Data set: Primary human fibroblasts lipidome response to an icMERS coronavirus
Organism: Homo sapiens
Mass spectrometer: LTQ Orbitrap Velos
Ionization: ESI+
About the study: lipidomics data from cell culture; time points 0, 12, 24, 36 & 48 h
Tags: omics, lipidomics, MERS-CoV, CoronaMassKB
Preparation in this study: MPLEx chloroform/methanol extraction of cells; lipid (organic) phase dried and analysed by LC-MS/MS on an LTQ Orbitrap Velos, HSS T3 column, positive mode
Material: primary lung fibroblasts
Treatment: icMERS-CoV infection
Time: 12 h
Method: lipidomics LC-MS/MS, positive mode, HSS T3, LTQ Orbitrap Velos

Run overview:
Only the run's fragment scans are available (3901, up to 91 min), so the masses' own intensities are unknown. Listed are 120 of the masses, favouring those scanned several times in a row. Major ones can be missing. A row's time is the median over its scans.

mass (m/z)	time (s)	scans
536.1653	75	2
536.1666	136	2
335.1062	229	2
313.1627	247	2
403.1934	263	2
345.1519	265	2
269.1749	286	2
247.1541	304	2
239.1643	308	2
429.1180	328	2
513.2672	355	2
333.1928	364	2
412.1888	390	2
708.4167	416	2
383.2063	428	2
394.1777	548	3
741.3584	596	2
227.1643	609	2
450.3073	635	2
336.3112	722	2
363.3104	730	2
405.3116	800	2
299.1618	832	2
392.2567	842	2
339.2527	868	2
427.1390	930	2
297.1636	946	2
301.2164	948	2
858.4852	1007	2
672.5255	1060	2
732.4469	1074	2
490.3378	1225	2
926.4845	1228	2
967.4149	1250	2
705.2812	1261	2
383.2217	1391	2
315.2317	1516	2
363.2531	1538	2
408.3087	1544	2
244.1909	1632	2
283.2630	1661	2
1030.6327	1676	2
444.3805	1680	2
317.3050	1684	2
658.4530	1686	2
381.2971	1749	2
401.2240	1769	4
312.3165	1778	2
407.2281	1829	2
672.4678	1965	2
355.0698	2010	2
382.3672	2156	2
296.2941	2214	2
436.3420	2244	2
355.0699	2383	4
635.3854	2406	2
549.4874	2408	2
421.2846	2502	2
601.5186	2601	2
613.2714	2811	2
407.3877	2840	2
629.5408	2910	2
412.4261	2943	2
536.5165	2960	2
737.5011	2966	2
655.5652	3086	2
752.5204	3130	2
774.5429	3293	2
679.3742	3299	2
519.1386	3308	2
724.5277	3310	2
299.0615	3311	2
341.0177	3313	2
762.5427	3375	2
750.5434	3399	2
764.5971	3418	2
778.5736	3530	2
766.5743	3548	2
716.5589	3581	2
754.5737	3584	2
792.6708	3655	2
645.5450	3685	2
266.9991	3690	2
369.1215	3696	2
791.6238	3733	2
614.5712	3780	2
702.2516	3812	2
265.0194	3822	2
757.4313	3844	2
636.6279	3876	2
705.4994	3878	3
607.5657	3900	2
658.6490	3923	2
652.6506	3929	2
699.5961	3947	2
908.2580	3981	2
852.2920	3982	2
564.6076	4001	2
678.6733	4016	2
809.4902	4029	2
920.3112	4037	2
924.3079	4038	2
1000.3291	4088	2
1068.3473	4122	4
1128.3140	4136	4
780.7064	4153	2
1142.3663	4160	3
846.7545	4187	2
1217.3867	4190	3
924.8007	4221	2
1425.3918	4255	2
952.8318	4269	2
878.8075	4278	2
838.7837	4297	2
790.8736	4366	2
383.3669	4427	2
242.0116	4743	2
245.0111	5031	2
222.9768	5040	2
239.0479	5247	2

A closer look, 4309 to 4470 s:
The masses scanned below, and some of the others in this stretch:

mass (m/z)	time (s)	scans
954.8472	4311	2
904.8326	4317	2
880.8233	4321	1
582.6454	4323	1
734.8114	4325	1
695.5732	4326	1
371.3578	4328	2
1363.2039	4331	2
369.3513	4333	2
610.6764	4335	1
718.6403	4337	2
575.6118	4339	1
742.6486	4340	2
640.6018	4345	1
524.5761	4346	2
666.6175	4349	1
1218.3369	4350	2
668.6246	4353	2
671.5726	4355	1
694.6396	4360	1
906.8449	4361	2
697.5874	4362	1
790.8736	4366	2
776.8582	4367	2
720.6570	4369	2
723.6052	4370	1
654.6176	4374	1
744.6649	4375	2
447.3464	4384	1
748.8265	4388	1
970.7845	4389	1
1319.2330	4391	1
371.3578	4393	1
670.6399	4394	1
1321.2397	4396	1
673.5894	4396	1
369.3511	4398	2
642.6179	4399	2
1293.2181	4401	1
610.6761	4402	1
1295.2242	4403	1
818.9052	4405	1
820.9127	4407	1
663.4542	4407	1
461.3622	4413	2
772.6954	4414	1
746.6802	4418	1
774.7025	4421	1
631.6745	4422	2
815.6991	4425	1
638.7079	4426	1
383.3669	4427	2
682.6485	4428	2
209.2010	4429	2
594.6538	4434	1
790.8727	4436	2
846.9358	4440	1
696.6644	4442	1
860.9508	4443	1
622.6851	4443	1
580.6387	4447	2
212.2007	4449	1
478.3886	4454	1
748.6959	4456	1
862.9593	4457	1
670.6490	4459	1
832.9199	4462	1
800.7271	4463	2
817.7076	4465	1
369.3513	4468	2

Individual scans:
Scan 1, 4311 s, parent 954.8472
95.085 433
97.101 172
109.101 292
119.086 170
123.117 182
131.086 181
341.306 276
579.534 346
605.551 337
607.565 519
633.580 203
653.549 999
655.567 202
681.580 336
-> Lipid: TG 58:5 (C61H108O6, [M+NH4]+). Sum composition; the individual chains are not resolved.
Peak assignments:
95.085 C7H11+
97.101 C7H13+
109.101 C8H13+
119.086 C9H11+
123.117 C9H15+
131.086 C10H11+
341.306 C21H41O3+
579.534 C37H71O4+
605.551 C39H73O4+
607.565 C39H75O4+
633.580 C41H77O4+
653.549 C43H73O4+
655.567 C43H75O4+
681.580 C45H77O4+

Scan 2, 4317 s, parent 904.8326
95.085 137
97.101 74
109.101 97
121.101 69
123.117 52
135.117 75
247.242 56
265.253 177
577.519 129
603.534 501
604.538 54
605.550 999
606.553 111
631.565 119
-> Lipid: TG 54:2 (C57H106O6, [M+NH4]+).
Peak assignments:
95.085 C7H11+
97.101 C7H13+
109.101 C8H13+
121.101 C9H13+
123.117 C9H15+
135.117 C10H15+
247.242 C18H31+
265.253 C18H33O+
577.519 C37H69O4+
603.534 C39H71O4+
605.550 C39H73O4+
631.565 C41H75O4+

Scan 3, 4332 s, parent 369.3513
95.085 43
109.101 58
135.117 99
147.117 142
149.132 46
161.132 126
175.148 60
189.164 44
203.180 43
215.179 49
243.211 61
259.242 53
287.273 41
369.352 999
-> The ion is C27H45+. Likely class: Steroids and steroid derivatives.
Peak assignments:
95.085 C7H11+
109.101 C8H13+
135.117 C10H15+
147.117 C11H15+
149.132 C11H17+
161.132 C12H17+
175.148 C13H19+ (C14H26 lost)
189.164 C14H21+ (C13H24 lost)
203.180 C15H23+ (C12H22 lost)
215.179 C16H23+ (C11H22 lost)
243.211 C18H27+ (C9H18 lost)
259.242 C19H31+ (C8H14 lost)
287.273 C21H35+ (C6H10 lost)
369.352 C27H45+ (precursor)

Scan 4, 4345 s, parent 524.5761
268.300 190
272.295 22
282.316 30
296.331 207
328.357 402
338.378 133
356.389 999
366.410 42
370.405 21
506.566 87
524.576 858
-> The ion is C35H74NO+.
Peak assignments:
268.300 C18H38N+
296.331 C20H42N+
328.357 C21H46NO+ (C14H28 lost)
338.378 C23H48N+ (C12H26O lost)
356.389 C23H50NO+ (C12H24 lost)
366.410 C25H52N+ (C10H22O lost)
506.566 C35H72N+ (H2O lost)
524.576 C35H74NO+ (precursor)

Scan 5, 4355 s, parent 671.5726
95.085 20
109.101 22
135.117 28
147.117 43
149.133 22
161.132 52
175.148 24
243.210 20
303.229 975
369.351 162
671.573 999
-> C45H76O2, [M+Na]+: CE 18:2 or an isomer (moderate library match).
Peak assignments:
161.132 C12H17+
303.229 C18H32NaO2+
369.351 C27H45+
671.573 C45H76NaO2+ (precursor)

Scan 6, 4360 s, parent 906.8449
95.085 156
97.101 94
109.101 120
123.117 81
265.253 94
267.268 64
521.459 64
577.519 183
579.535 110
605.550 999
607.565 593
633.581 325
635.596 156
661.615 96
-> Lipid: TG 54:1 (C57H108O6, [M+NH4]+).
Peak assignments:
95.085 C7H11+
97.101 C7H13+
109.101 C8H13+
123.117 C9H15+
265.253 C18H33O+
267.268 C18H35O+
577.519 C37H69O4+
579.535 C37H71O4+
605.550 C39H73O4+
607.565 C39H75O4+
633.581 C41H77O4+
635.596 C41H79O4+
661.615 C43H81O4+

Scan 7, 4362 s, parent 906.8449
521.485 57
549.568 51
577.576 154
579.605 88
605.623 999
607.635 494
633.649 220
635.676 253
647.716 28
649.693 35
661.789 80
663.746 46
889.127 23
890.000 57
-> Ion formula probably C57H112NO6+. This scan alone may not settle the call.

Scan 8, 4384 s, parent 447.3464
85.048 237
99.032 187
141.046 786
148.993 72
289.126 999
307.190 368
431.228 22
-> Ion formula probably C28H47O4+. Some main peaks are unassigned, so the spectrum may be mixed.

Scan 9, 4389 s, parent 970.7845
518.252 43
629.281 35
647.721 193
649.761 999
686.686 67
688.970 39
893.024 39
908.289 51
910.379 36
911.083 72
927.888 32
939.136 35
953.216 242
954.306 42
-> Ion formula probably C63H104NO6+.

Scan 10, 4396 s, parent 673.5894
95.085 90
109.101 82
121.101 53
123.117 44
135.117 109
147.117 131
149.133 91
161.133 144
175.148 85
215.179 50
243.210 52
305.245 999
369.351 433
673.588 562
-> Likely formula C45H78O2 ([M+Na]+, ion C45H78NaO2+).
Peak assignments:
95.085 C7H11+
109.101 C8H13+
121.101 C9H13+
123.117 C9H15+
135.117 C10H15+
147.117 C11H15+
149.133 C11H17+
161.133 C12H17+
175.148 C13H19+
215.179 C16H23+
243.210 C18H27+
305.245 C18H34NaO2+
369.351 C27H45+
673.588 C45H78NaO2+ (precursor)

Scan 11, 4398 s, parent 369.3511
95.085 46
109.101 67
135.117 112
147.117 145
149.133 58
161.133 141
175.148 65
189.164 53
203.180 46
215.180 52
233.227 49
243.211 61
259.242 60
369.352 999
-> The ion is C27H45+. Likely class: Steroids and steroid derivatives.
Peak assignments:
95.085 C7H11+
109.101 C8H13+
135.117 C10H15+
147.117 C11H15+
149.133 C11H17+
161.133 C12H17+
175.148 C13H19+ (C14H26 lost)
189.164 C14H21+ (C13H24 lost)
203.180 C15H23+ (C12H22 lost)
215.180 C16H23+ (C11H22 lost)
233.227 C17H29+ (C10H16 lost)
243.211 C18H27+ (C9H18 lost)
259.242 C19H31+ (C8H14 lost)
369.352 C27H45+ (precursor)

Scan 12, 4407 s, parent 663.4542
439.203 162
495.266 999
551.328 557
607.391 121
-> [M+H]+, C42H63O4P, CC(C)(C)c1ccc(OP(=O)(Oc2ccc(C(C)(C)C)cc2C(C)(C)C)Oc2ccc(C(C)(C)C)cc2C(C)(C)C)c(C(C)(C)C)c1, Tris(2,4-di-tert-butylphenyl)phosphate [level 2].
Peak assignments:
439.203 C26H32O4P+
495.266 C30H40O4P+ (C12H24 lost)
551.328 C34H48O4P+ (C8H16 lost)
607.391 C38H56O4P+ (C4H8 lost)

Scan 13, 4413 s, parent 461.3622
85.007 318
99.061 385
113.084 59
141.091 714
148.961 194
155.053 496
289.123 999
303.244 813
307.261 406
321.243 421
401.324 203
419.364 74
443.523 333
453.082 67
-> Ion formula probably C29H49O4+. Some main peaks are unassigned, so the spectrum may be mixed.

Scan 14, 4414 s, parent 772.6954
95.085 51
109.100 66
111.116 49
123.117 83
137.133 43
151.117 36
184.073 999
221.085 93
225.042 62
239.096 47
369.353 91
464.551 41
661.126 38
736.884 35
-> By mass alone: 123.117 C9H15+, 95.085 C7H11+. No formula scored well. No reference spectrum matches.

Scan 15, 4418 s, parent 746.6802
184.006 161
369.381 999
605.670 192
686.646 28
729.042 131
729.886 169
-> Ion formula probably C51H88NO2+. This scan alone may not settle the call. Some main peaks are unassigned, so the spectrum may be mixed.

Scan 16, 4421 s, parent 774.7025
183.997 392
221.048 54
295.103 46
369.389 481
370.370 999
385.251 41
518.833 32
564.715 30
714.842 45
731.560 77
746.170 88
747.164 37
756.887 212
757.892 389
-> Ion formula probably C53H90NO2+. What was isolated is the M+2 isotope of that ion.

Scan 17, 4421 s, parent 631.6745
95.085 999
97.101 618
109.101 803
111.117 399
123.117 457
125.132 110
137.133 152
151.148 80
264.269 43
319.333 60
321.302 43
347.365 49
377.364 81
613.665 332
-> Likely formula C44H86O ([M+H]+, ion C44H87O+).
Chance of each structure for C44H86O [M+H]+:
CCCCCCCCC=CCCCCCCCCCCCCC(O)CCCCCCCCCCCC=CCCCCCCCC (in silico): 0.08
CCCCCCCCC=CCCCCCCCCCCCCCC(=O)CCCCCCCCCCCCCCCCCCCC (in silico): 0.03
other: 0.89
Peak assignments:
95.085 C7H11+
97.101 C7H13+
109.101 C8H13+
111.117 C8H15+
123.117 C9H15+
125.132 C9H17+
137.133 C10H17+
151.148 C11H19+
613.665 C44H85+ (H2O lost)

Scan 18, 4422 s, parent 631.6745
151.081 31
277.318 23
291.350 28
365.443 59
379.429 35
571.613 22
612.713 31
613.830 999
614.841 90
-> The ion is C44H87O+. This scan alone may not settle the call. Some main peaks are unassigned, so the spectrum may be mixed.

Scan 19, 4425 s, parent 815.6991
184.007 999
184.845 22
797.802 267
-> Ion formula probably C47H96N2O6P+.

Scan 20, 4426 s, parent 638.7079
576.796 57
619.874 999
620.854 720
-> Likely inorganic or metal-containing ion.

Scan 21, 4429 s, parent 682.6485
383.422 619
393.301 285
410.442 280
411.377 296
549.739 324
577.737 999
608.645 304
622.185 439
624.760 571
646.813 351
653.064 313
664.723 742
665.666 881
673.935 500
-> Ion formula probably C46H84NO2+. This scan alone may not settle the call.

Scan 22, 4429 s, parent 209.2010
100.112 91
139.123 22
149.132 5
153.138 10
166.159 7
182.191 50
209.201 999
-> Likely formula C13H24N2 ([M+H]+, ion C13H25N2+).
Peak assignments:
100.112 C6H14N+ (C7H11N lost)
139.123 C8H15N2+ (C5H10 lost)
149.132 C11H17+ (C2H8N2 lost)
153.138 C9H17N2+ (C4H8 lost)
166.159 C11H20N+ (C2H5N lost)
182.191 C12H24N+ (HCN lost)
209.201 C13H25N2+ (precursor)

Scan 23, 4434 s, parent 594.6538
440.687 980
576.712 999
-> The ion is C40H84NO+. This scan alone may not settle the call.

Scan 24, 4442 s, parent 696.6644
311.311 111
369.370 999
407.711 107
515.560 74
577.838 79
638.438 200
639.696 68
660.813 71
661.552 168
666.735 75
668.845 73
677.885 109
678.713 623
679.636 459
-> Ion formula probably C47H86NO2+.

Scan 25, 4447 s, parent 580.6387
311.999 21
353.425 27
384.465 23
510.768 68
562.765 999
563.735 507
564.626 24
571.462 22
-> Likely inorganic or metal-containing ion. This scan alone may not settle the call.

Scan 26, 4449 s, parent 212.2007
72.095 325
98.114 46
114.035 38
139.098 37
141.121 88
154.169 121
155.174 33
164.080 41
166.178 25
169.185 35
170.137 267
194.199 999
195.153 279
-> Ion formula probably C13H26NO+. Some main peaks are unassigned, so the spectrum may be mixed.

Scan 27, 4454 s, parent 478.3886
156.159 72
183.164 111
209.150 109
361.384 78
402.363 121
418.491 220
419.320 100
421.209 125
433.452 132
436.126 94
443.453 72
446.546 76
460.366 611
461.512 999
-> Ion formula probably C29H52NO4+. Some main peaks are unassigned, so the spectrum may be mixed.

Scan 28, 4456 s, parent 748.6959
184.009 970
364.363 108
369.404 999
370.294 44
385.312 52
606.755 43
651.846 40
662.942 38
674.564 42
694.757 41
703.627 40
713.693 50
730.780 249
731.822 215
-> Ion formula probably C51H90NO2+. This scan alone may not settle the call. Some main peaks are unassigned, so the spectrum may be mixed.

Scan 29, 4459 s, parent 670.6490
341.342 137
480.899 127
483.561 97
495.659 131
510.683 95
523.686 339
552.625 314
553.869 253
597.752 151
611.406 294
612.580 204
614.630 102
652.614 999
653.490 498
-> Ion formula probably C45H84NO2+.

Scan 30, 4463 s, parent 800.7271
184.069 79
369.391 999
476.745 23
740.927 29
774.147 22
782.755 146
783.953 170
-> Ion formula probably C55H94NO2+. This scan alone may not settle the call. Some main peaks are unassigned, so the spectrum may be mixed.

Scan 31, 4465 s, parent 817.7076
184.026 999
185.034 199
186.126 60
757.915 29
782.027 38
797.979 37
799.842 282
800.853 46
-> Ion formula probably C47H96N2O6P+. What was isolated is the M+2 isotope of that ion.

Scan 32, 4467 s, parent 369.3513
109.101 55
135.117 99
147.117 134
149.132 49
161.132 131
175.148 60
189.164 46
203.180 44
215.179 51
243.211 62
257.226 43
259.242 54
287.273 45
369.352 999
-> The ion is C27H45+.
Peak assignments:
109.101 C8H13+
135.117 C10H15+
147.117 C11H15+
149.132 C11H17+
161.132 C12H17+
175.148 C13H19+ (C14H26 lost)
189.164 C14H21+ (C13H24 lost)
203.180 C15H23+ (C12H22 lost)
215.179 C16H23+ (C11H22 lost)
243.211 C18H27+ (C9H18 lost)
257.226 C19H29+ (C8H16 lost)
259.242 C19H31+ (C8H14 lost)
287.273 C21H35+ (C6H10 lost)
369.352 C27H45+ (precursor)

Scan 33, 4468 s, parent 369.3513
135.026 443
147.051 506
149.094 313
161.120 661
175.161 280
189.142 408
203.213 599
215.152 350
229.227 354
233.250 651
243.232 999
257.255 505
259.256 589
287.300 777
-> The ion is C27H45+. This scan alone may not settle the call. Some main peaks are unassigned, so the spectrum may be mixed.

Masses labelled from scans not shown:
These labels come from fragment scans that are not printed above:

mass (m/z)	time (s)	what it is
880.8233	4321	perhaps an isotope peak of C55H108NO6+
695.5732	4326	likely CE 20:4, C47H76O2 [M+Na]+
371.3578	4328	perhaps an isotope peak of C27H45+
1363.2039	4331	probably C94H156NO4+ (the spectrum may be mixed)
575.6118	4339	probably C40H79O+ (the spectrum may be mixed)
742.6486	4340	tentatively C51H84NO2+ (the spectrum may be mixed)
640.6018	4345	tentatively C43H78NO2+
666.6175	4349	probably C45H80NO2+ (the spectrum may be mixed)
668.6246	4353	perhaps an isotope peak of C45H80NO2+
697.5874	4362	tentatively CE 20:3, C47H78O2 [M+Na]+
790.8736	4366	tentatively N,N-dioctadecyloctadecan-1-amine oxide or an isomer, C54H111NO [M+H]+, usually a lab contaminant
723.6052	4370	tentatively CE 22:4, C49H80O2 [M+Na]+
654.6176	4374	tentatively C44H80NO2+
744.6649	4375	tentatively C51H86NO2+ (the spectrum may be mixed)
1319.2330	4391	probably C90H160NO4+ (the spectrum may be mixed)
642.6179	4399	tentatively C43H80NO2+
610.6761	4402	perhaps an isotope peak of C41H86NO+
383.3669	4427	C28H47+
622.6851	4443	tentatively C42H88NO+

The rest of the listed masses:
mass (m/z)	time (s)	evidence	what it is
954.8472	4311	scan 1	TG 58:5, C61H108O6 [M+NH4]+
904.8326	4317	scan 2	TG 54:2, C57H106O6 [M+NH4]+
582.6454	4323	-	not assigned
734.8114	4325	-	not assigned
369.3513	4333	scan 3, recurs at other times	C27H45+ (perhaps background, or a peak's tail)
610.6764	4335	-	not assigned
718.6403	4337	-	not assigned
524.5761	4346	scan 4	C35H74NO+
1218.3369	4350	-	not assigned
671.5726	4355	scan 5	tentatively CE 18:2 or an isomer, C45H76O2 [M+Na]+
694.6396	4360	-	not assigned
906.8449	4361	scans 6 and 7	TG 54:1, C57H108O6 [M+NH4]+
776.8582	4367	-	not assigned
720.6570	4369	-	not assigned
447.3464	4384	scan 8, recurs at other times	tentatively C28H47O4+ (the spectrum may be mixed) (perhaps background, or a peak's tail)
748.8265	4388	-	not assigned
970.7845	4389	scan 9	tentatively C63H104NO6+
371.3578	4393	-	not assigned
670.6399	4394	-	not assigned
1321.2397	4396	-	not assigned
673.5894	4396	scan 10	probably C45H78O2 [M+Na]+
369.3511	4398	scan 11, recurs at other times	C27H45+ (perhaps background, or a peak's tail)
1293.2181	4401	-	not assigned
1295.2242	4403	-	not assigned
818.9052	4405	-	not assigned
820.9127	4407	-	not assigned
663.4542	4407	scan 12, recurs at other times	putatively Tris(2,4-di-tert-butylphenyl)phosphate, C42H63O4P [M+H]+, usually a lab contaminant (perhaps background, or a peak's tail)
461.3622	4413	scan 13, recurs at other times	tentatively C29H49O4+ (the spectrum may be mixed) (perhaps background, or a peak's tail)
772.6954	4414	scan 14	not assigned
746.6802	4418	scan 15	tentatively C51H88NO2+ (the spectrum may be mixed)
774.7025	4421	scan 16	perhaps an isotope peak of C53H90NO2+
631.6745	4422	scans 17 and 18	probably C44H86O [M+H]+
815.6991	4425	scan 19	tentatively C47H96N2O6P+
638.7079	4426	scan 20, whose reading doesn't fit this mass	not assigned
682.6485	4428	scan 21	tentatively C46H84NO2+
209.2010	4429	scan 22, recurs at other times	probably C13H24N2 [M+H]+ (perhaps background, or a peak's tail)
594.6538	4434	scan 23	probably C40H84NO+
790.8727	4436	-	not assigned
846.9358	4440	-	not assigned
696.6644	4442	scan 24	tentatively C47H86NO2+
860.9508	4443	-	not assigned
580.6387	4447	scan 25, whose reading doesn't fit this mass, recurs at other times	not assigned (perhaps background, or a peak's tail)
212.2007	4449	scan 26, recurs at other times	tentatively C13H26NO+ (the spectrum may be mixed) (perhaps background, or a peak's tail)
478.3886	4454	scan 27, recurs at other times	tentatively C29H52NO4+ (the spectrum may be mixed) (perhaps background, or a peak's tail)
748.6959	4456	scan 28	tentatively C51H90NO2+ (the spectrum may be mixed)
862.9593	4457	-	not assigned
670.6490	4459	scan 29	tentatively C45H84NO2+
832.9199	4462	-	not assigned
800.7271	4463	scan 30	tentatively C55H94NO2+ (the spectrum may be mixed)
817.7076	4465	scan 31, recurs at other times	perhaps an isotope peak of C47H96N2O6P+ (perhaps background, or a peak's tail)
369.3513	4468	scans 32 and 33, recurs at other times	C27H45+ (perhaps background, or a peak's tail)